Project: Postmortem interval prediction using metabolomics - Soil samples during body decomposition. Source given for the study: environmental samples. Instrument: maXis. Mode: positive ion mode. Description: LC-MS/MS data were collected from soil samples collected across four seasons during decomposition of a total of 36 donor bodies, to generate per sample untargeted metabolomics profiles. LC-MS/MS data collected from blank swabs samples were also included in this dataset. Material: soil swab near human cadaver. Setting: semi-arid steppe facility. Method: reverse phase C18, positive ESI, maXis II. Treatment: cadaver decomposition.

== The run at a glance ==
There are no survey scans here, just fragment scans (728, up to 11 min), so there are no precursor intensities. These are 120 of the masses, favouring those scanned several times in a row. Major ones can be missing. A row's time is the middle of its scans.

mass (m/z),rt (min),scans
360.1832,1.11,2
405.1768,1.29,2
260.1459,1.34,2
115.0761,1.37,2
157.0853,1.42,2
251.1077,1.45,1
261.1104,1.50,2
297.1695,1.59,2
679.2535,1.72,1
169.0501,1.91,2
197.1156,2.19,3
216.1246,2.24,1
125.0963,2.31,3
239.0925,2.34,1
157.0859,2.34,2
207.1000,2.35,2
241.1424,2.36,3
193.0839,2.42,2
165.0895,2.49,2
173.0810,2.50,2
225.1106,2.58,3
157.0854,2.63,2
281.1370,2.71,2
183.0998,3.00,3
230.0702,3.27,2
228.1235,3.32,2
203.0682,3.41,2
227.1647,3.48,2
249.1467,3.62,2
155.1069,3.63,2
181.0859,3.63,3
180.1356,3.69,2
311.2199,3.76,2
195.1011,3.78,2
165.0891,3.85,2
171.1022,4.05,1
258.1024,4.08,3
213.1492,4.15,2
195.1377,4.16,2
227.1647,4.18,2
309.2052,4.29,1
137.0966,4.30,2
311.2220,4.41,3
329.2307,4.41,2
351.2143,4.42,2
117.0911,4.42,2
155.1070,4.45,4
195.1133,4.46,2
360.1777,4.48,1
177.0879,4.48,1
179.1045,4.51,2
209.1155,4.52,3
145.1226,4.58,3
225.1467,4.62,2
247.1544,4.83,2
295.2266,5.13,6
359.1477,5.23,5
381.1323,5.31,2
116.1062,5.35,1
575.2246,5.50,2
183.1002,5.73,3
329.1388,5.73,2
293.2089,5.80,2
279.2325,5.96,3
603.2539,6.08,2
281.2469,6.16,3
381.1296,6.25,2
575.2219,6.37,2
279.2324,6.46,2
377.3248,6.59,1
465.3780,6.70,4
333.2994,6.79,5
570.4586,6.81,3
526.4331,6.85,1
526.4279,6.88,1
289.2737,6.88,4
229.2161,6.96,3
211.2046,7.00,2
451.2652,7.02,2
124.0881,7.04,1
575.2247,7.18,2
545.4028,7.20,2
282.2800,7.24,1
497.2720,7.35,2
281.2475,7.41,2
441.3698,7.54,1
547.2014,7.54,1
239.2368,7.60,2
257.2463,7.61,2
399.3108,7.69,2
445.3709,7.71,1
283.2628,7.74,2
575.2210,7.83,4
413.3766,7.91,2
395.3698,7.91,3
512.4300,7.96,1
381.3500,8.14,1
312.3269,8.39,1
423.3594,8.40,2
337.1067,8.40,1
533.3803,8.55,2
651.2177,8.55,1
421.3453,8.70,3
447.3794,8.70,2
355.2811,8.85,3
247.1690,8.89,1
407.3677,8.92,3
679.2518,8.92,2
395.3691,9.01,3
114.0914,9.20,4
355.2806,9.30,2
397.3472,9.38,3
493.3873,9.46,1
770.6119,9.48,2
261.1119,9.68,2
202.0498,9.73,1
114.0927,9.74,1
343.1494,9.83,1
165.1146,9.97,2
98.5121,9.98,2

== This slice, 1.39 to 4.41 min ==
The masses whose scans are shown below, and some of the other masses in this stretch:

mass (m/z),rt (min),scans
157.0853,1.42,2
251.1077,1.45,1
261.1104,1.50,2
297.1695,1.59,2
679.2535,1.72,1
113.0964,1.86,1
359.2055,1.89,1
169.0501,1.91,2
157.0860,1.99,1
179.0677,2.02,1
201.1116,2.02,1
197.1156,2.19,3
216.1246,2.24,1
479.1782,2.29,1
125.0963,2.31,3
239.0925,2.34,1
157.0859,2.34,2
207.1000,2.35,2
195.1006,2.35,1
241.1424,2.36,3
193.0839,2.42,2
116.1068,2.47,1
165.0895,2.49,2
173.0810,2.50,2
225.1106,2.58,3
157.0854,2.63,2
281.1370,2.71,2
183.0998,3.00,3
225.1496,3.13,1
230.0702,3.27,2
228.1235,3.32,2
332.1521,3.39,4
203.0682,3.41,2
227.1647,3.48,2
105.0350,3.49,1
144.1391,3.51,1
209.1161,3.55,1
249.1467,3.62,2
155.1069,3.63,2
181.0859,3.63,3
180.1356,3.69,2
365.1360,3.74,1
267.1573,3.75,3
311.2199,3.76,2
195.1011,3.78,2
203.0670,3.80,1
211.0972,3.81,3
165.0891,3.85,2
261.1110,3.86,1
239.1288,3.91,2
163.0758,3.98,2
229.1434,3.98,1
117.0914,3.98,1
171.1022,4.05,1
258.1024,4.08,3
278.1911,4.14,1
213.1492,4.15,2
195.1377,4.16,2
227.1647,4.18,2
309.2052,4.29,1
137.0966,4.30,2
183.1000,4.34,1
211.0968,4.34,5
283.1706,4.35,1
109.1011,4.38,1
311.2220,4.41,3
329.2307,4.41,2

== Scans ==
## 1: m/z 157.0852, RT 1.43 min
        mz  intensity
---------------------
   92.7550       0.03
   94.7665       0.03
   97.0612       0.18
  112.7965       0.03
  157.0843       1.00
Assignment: Ion formula probably C8H13O3+. A better scan would help confirm this.

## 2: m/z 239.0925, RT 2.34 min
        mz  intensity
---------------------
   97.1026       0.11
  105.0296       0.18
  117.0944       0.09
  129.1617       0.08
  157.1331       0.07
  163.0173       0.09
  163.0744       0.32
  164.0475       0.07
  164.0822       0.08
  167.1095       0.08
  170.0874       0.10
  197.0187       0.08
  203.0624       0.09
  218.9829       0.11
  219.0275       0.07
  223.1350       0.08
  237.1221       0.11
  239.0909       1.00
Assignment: Fragments with one fitting formula: 97.1026 C7H13+. Formula: undetermined. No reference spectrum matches.

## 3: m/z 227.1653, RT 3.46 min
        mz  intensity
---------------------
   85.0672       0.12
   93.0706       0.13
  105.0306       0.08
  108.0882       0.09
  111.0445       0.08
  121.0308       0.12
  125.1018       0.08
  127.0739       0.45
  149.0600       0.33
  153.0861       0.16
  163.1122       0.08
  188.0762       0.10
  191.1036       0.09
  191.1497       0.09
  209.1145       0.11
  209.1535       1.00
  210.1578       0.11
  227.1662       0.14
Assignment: Ion C13H23O3+, likely [M+H]+ of C13H22O3; structure open. A better scan would help confirm this. (p = 0.80).
Peaks:
- 93.0706 C7H9+
- 111.0445 C6H7O2+
- 127.0739 C7H11O2+
- 163.1122 C11H15O+
- 209.1535 C13H21O2+
- 227.1662 C13H23O3+ precursor

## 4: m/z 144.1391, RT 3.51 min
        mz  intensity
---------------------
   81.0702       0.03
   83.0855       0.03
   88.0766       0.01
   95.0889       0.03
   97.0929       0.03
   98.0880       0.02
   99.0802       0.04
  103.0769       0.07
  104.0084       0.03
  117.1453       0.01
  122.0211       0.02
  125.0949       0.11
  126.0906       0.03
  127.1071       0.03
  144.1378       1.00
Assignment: Fragments with one fitting formula: 83.0855 C6H11+. Formula: undetermined. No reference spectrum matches.

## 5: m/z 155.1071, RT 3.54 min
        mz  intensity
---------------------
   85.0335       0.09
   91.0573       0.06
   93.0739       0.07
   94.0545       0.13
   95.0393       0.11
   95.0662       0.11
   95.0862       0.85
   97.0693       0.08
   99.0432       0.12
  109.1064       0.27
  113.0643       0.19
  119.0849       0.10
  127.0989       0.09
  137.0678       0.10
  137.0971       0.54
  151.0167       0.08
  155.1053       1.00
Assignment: Ion C9H15O2+, likely [M+H]+ of C9H14O2; structure open. A better scan would help confirm this. (p = 0.83).
Peaks:
- 95.0862 C7H11+
- 99.0432 C5H7O2+
- 119.0849 C9H11+
- 137.0971 C9H13O+
- 155.1053 C9H15O2+ precursor

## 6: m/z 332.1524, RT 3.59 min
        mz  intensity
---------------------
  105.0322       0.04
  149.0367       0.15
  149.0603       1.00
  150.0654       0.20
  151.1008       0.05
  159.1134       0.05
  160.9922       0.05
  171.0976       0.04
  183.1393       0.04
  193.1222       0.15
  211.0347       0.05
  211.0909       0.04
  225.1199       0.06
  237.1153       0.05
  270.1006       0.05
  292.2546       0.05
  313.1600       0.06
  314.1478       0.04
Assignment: Ion formula probably C18H22NO5+. A better scan would help confirm this. (p = 0.85).
Peaks:
- 105.0322 C7H5O+
- 149.0603 C9H9O2+
- 193.1222 C12H17O2+
Structure candidates for C18H18O5 [M+NH4]+, most likely first:
- Diethylene glycol dibenzoate, O=C(OCCOCCOC(=O)c1ccccc1)c1ccccc1 0.29
- other 0.71

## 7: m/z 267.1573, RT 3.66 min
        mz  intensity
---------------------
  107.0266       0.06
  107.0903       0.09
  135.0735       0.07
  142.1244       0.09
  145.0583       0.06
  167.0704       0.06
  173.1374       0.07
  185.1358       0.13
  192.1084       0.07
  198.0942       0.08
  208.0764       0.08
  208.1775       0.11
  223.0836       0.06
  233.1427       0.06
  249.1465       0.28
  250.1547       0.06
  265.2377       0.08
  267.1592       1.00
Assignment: Ion formula probably C15H23O4+. A better scan would help confirm this.

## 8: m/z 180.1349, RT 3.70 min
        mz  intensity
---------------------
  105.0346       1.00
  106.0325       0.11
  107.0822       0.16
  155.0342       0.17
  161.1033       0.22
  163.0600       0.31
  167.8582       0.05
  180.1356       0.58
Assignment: Ion formula probably C9H19NNaO+. Another ion of the same compound would help confirm this.

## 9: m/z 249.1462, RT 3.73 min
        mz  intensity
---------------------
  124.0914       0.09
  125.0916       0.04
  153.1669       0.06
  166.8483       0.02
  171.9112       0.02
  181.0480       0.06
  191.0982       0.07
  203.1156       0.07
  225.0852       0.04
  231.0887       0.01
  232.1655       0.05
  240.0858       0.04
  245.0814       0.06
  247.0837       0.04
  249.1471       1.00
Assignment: Ion formula probably C13H22NaO3+. Another ion of the same compound would help confirm this.

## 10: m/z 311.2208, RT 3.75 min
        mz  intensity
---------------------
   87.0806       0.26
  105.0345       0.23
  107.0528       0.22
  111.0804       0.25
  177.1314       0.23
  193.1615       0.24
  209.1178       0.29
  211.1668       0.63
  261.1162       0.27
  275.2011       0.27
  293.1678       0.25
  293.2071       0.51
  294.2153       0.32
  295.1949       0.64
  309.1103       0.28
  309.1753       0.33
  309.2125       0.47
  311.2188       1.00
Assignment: Ion formula probably C18H31O4+. A better scan would help confirm this. Much of the strong signal is not assigned to this ion.

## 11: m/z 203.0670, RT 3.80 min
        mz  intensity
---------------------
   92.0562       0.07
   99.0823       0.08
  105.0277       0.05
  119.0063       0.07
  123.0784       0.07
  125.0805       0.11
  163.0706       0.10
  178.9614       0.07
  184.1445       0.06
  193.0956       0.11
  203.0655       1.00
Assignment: The ion is C10H12NaO3+. Another ion of the same compound would help confirm this.

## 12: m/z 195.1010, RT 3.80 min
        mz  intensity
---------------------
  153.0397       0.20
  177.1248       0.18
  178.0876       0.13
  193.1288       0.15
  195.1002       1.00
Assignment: Ion formula probably C9H16NaO3+. Another ion of the same compound would help confirm this.

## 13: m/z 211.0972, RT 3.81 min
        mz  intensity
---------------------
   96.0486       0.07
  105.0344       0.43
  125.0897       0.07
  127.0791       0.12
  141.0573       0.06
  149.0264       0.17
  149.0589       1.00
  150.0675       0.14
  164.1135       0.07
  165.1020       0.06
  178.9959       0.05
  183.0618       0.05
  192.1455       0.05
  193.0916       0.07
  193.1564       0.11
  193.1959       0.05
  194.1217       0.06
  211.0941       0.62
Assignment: Likely 2-(2-Hydroxyethoxy)ethyl benzoate, O=C(OCCOCCO)c1ccccc1 (C11H14O4, [M+H]+). (p = 0.77). Likely class: Benzene and substituted derivatives. A better scan would help confirm this.
Peaks:
- 105.0344 C7H5O+ benzoyl
- 149.0589 C9H9O2+
- 211.0941 C11H15O4+ precursor
Structure candidates for C11H14O4 [M+H]+, most likely first:
- 2-(2-Hydroxyethoxy)ethyl benzoate, O=C(OCCOCCO)c1ccccc1 0.77
- other 0.23

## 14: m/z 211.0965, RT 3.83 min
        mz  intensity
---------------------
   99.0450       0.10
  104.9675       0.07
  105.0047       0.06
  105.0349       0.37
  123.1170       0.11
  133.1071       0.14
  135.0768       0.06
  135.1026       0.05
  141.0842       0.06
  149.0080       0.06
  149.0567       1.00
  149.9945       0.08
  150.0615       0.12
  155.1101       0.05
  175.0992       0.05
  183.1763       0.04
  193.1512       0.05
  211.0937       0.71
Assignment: The ion is C11H15O4+. A better scan would help confirm this.

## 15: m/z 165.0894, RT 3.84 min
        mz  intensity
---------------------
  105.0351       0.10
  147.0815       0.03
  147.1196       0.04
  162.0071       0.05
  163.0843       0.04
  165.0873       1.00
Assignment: Ion formula probably C8H14NaO2+. Another ion of the same compound would help confirm this.

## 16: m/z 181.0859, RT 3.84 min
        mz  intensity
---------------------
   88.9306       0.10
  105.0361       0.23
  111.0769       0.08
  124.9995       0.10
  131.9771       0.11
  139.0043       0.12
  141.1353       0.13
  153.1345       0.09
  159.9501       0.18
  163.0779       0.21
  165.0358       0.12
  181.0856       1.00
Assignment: Ion formula probably C10H13O3+. A better scan would help confirm this.

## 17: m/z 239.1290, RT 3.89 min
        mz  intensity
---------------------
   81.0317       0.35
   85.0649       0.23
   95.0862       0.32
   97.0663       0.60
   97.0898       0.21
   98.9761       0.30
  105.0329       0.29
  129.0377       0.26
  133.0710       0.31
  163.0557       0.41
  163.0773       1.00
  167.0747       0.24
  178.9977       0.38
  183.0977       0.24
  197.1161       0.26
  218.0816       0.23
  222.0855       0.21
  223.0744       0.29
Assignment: Fragments with one fitting formula: 97.0663 C6H9O+, 95.0862 C7H11+. Formula: undetermined. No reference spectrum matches.

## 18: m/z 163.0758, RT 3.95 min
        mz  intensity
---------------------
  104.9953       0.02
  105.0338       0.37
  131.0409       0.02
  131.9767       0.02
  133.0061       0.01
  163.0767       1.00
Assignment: Ion formula probably C10H11O2+. Possibly formed in the source. (p = 0.87).
Peaks:
- 105.0338 C7H5O+
- 163.0767 C10H11O2+ precursor

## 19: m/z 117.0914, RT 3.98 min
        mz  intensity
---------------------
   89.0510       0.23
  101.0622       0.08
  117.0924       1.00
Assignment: Ion formula probably C6H13O2+. A better scan would help confirm this.

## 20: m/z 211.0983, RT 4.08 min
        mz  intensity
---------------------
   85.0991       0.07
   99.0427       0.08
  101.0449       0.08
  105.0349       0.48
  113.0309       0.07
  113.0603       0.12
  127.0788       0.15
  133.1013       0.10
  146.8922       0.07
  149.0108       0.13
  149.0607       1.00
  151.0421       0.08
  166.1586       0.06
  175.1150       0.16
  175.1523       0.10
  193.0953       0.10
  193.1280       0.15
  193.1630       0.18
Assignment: Likely 2-(2-Hydroxyethoxy)ethyl benzoate, O=C(OCCOCCO)c1ccccc1 (C11H14O4, [M+H]+). (p = 0.77). Likely class: Benzene and substituted derivatives. A better scan would help confirm this.
Peaks:
- 99.0427 C5H7O2+
- 105.0349 C7H5O+ benzoyl
- 113.0603 C6H9O2+
- 133.1013 C10H13+
- 149.0607 C9H9O2+
Structure candidates for C11H14O4 [M+H]+, most likely first:
- 2-(2-Hydroxyethoxy)ethyl benzoate, O=C(OCCOCCO)c1ccccc1 0.77
- other 0.23

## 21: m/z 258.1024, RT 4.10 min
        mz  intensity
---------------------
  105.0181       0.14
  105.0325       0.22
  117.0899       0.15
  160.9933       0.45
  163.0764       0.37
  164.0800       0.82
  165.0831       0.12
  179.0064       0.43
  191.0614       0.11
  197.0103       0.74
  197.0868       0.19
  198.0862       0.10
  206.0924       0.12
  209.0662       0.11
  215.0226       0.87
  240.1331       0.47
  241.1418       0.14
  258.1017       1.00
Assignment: Formula: undetermined. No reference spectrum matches.

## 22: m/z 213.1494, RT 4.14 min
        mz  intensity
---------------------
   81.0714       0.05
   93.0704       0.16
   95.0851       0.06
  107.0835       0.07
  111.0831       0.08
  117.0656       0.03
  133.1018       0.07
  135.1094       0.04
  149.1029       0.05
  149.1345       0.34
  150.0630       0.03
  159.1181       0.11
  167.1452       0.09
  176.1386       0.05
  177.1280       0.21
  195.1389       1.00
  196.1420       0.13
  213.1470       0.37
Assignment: Ion C12H21O3+, likely [M+H]+ of C12H20O3; structure open. A better scan would help confirm this. (p = 0.92).
Peaks:
- 81.0714 C6H9+
- 93.0704 C7H9+
- 95.0851 C7H11+
- 133.1018 C10H13+
- 159.1181 C12H15+
- 177.1280 C12H17O+
- 195.1389 C12H19O2+
- 213.1470 C12H21O3+ precursor

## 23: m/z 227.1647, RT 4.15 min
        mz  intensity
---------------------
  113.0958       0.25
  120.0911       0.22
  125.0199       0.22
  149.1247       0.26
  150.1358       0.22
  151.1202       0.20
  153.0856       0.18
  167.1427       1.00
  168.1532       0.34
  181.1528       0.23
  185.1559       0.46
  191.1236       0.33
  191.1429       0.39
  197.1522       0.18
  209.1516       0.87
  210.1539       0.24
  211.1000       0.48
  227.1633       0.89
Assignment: Ion formula probably C13H23O3+.

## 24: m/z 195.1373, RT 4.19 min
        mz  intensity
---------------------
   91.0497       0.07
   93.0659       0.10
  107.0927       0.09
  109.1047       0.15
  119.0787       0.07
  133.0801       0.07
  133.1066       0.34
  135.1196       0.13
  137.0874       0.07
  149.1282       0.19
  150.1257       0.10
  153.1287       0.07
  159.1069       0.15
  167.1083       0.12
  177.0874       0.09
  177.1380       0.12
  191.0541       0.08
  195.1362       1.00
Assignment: Appears at about the same time as scan 22, and together they fit one molecule, C12H20O3, as [M+H]+ there and [M+H-H2O]+ here. That would make the ion C12H19O2+.

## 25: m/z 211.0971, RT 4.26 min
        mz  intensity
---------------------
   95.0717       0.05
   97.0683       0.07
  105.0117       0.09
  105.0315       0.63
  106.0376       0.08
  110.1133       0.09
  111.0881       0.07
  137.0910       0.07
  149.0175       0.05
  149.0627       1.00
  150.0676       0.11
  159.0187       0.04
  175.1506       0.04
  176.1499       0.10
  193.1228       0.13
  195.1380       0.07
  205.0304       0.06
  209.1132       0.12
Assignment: Ion formula probably C11H15O4+. A better scan would help confirm this. Much of the strong signal is not assigned to this ion.

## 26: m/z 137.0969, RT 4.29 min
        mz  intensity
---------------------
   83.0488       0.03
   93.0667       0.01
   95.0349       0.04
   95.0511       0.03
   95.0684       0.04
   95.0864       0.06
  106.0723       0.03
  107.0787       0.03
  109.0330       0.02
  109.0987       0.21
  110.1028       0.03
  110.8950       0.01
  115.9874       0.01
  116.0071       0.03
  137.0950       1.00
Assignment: The ion is C9H13O+. A better scan would help confirm this.

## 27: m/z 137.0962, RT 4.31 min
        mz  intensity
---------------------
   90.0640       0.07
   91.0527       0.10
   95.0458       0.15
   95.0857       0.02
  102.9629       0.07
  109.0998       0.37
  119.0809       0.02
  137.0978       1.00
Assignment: The ion is C9H13O+. A better scan would help confirm this. (p = 0.98).
Peaks:
- 91.0527 C7H7+
- 95.0857 C7H11+
- 109.0998 C8H13+
- 137.0978 C9H13O+ precursor

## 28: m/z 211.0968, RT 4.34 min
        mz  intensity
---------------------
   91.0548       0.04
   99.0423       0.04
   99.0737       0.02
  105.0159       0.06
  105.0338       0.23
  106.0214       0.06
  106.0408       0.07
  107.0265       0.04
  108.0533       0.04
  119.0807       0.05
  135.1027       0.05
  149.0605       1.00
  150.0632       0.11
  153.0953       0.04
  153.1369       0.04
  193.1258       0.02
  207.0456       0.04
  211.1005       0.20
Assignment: Likely 2-(2-Hydroxyethoxy)ethyl benzoate, O=C(OCCOCCO)c1ccccc1 (C11H14O4, [M+H]+). (p = 0.76). Likely class: Benzene and substituted derivatives. A better scan would help confirm this.
Peaks:
- 91.0548 C7H7+
- 99.0423 C5H7O2+
- 105.0338 C7H5O+ benzoyl
- 149.0605 C9H9O2+
Structure candidates for C11H14O4 [M+H]+, most likely first:
- 2-(2-Hydroxyethoxy)ethyl benzoate, O=C(OCCOCCO)c1ccccc1 0.76
- other 0.24

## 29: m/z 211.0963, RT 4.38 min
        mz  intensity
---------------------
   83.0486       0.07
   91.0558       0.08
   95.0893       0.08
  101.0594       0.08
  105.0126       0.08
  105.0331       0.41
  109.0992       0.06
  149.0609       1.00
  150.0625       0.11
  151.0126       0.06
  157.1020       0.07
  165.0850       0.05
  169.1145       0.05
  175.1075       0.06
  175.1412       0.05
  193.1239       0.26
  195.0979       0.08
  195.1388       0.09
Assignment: Ion C11H15O4+, likely [M+H]+ of C11H14O4; structure open. A better scan would help confirm this. (p = 0.82).
Peaks:
- 83.0486 C5H7O+
- 91.0558 C7H7+
- 101.0594 C5H9O2+
- 105.0331 C7H5O+
- 149.0609 C9H9O2+
Structure candidates for C11H14O4 [M+H]+, most likely first:
- 2-(2-Hydroxyethoxy)ethyl benzoate, O=C(OCCOCCO)c1ccccc1 0.22
- 2-(methoxymethoxy)ethyl benzoate, COCOCCOC(=O)c1ccccc1 0.04
- other 0.74

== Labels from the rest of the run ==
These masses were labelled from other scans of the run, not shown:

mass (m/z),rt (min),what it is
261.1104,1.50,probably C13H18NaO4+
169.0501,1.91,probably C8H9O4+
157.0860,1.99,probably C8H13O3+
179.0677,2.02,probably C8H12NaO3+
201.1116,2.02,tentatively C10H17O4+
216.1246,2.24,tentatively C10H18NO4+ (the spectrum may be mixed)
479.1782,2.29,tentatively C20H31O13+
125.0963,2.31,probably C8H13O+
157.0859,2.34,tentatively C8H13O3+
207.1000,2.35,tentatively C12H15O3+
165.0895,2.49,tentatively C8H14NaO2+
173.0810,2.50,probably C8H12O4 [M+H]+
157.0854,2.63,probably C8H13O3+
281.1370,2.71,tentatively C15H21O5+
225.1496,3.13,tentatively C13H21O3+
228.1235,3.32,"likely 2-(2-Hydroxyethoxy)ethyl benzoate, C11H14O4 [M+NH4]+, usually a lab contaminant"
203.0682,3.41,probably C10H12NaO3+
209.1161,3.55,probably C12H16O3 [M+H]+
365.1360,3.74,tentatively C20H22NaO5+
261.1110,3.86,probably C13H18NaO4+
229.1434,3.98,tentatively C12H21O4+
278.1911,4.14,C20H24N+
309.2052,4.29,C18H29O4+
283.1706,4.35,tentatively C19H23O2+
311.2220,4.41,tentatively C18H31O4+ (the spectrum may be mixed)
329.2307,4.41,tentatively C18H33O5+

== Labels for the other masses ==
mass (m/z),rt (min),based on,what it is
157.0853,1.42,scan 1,tentatively C8H13O3+
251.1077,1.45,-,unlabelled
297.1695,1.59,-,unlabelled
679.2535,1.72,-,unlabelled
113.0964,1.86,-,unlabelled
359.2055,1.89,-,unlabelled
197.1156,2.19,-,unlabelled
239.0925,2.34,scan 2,unlabelled
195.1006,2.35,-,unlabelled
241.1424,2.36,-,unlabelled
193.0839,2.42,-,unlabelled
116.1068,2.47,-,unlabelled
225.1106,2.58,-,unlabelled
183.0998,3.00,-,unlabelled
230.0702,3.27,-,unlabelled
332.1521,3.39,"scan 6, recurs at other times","tentatively C18H22NO5+ (perhaps background, or a peak's tail)"
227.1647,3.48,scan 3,probably C13H22O3 [M+H]+
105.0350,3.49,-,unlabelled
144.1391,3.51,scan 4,unlabelled
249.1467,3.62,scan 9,tentatively C13H22NaO3+
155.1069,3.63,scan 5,probably C9H14O2 [M+H]+
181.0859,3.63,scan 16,tentatively C10H13O3+
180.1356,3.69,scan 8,tentatively C9H19NNaO+
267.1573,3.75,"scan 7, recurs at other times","tentatively C15H23O4+ (perhaps background, or a peak's tail)"
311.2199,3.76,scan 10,tentatively C18H31O4+ (the spectrum may be mixed)
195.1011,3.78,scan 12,tentatively C9H16NaO3+
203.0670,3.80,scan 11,probably C10H12NaO3+
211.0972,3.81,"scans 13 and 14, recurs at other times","likely 2-(2-Hydroxyethoxy)ethyl benzoate, C11H14O4 [M+H]+, usually a lab contaminant (perhaps background, or a peak's tail)"
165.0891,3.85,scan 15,tentatively C8H14NaO2+
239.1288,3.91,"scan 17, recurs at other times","unlabelled (perhaps background, or a peak's tail)"
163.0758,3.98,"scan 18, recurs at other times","tentatively C10H11O2+ (perhaps background, or a peak's tail)"
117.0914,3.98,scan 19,tentatively C6H13O2+
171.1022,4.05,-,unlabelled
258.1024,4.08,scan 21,unlabelled
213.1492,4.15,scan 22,probably C12H20O3 [M+H]+
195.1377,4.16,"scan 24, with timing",probably [M+H-H2O]+ of the molecule that gives 213.1492 (C12H20O3)
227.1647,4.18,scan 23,tentatively C13H23O3+
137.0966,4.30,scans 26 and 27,probably C9H13O+
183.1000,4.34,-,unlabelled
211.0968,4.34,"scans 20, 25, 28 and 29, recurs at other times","likely 2-(2-Hydroxyethoxy)ethyl benzoate, C11H14O4 [M+H]+, usually a lab contaminant (perhaps background, or a peak's tail)"
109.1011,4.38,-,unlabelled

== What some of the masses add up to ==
- At 4.15 min, 2 masses probably come from one molecule, C12H20O3: 213.1492 [M+H]+ and 195.1377 [M+H-H2O]+.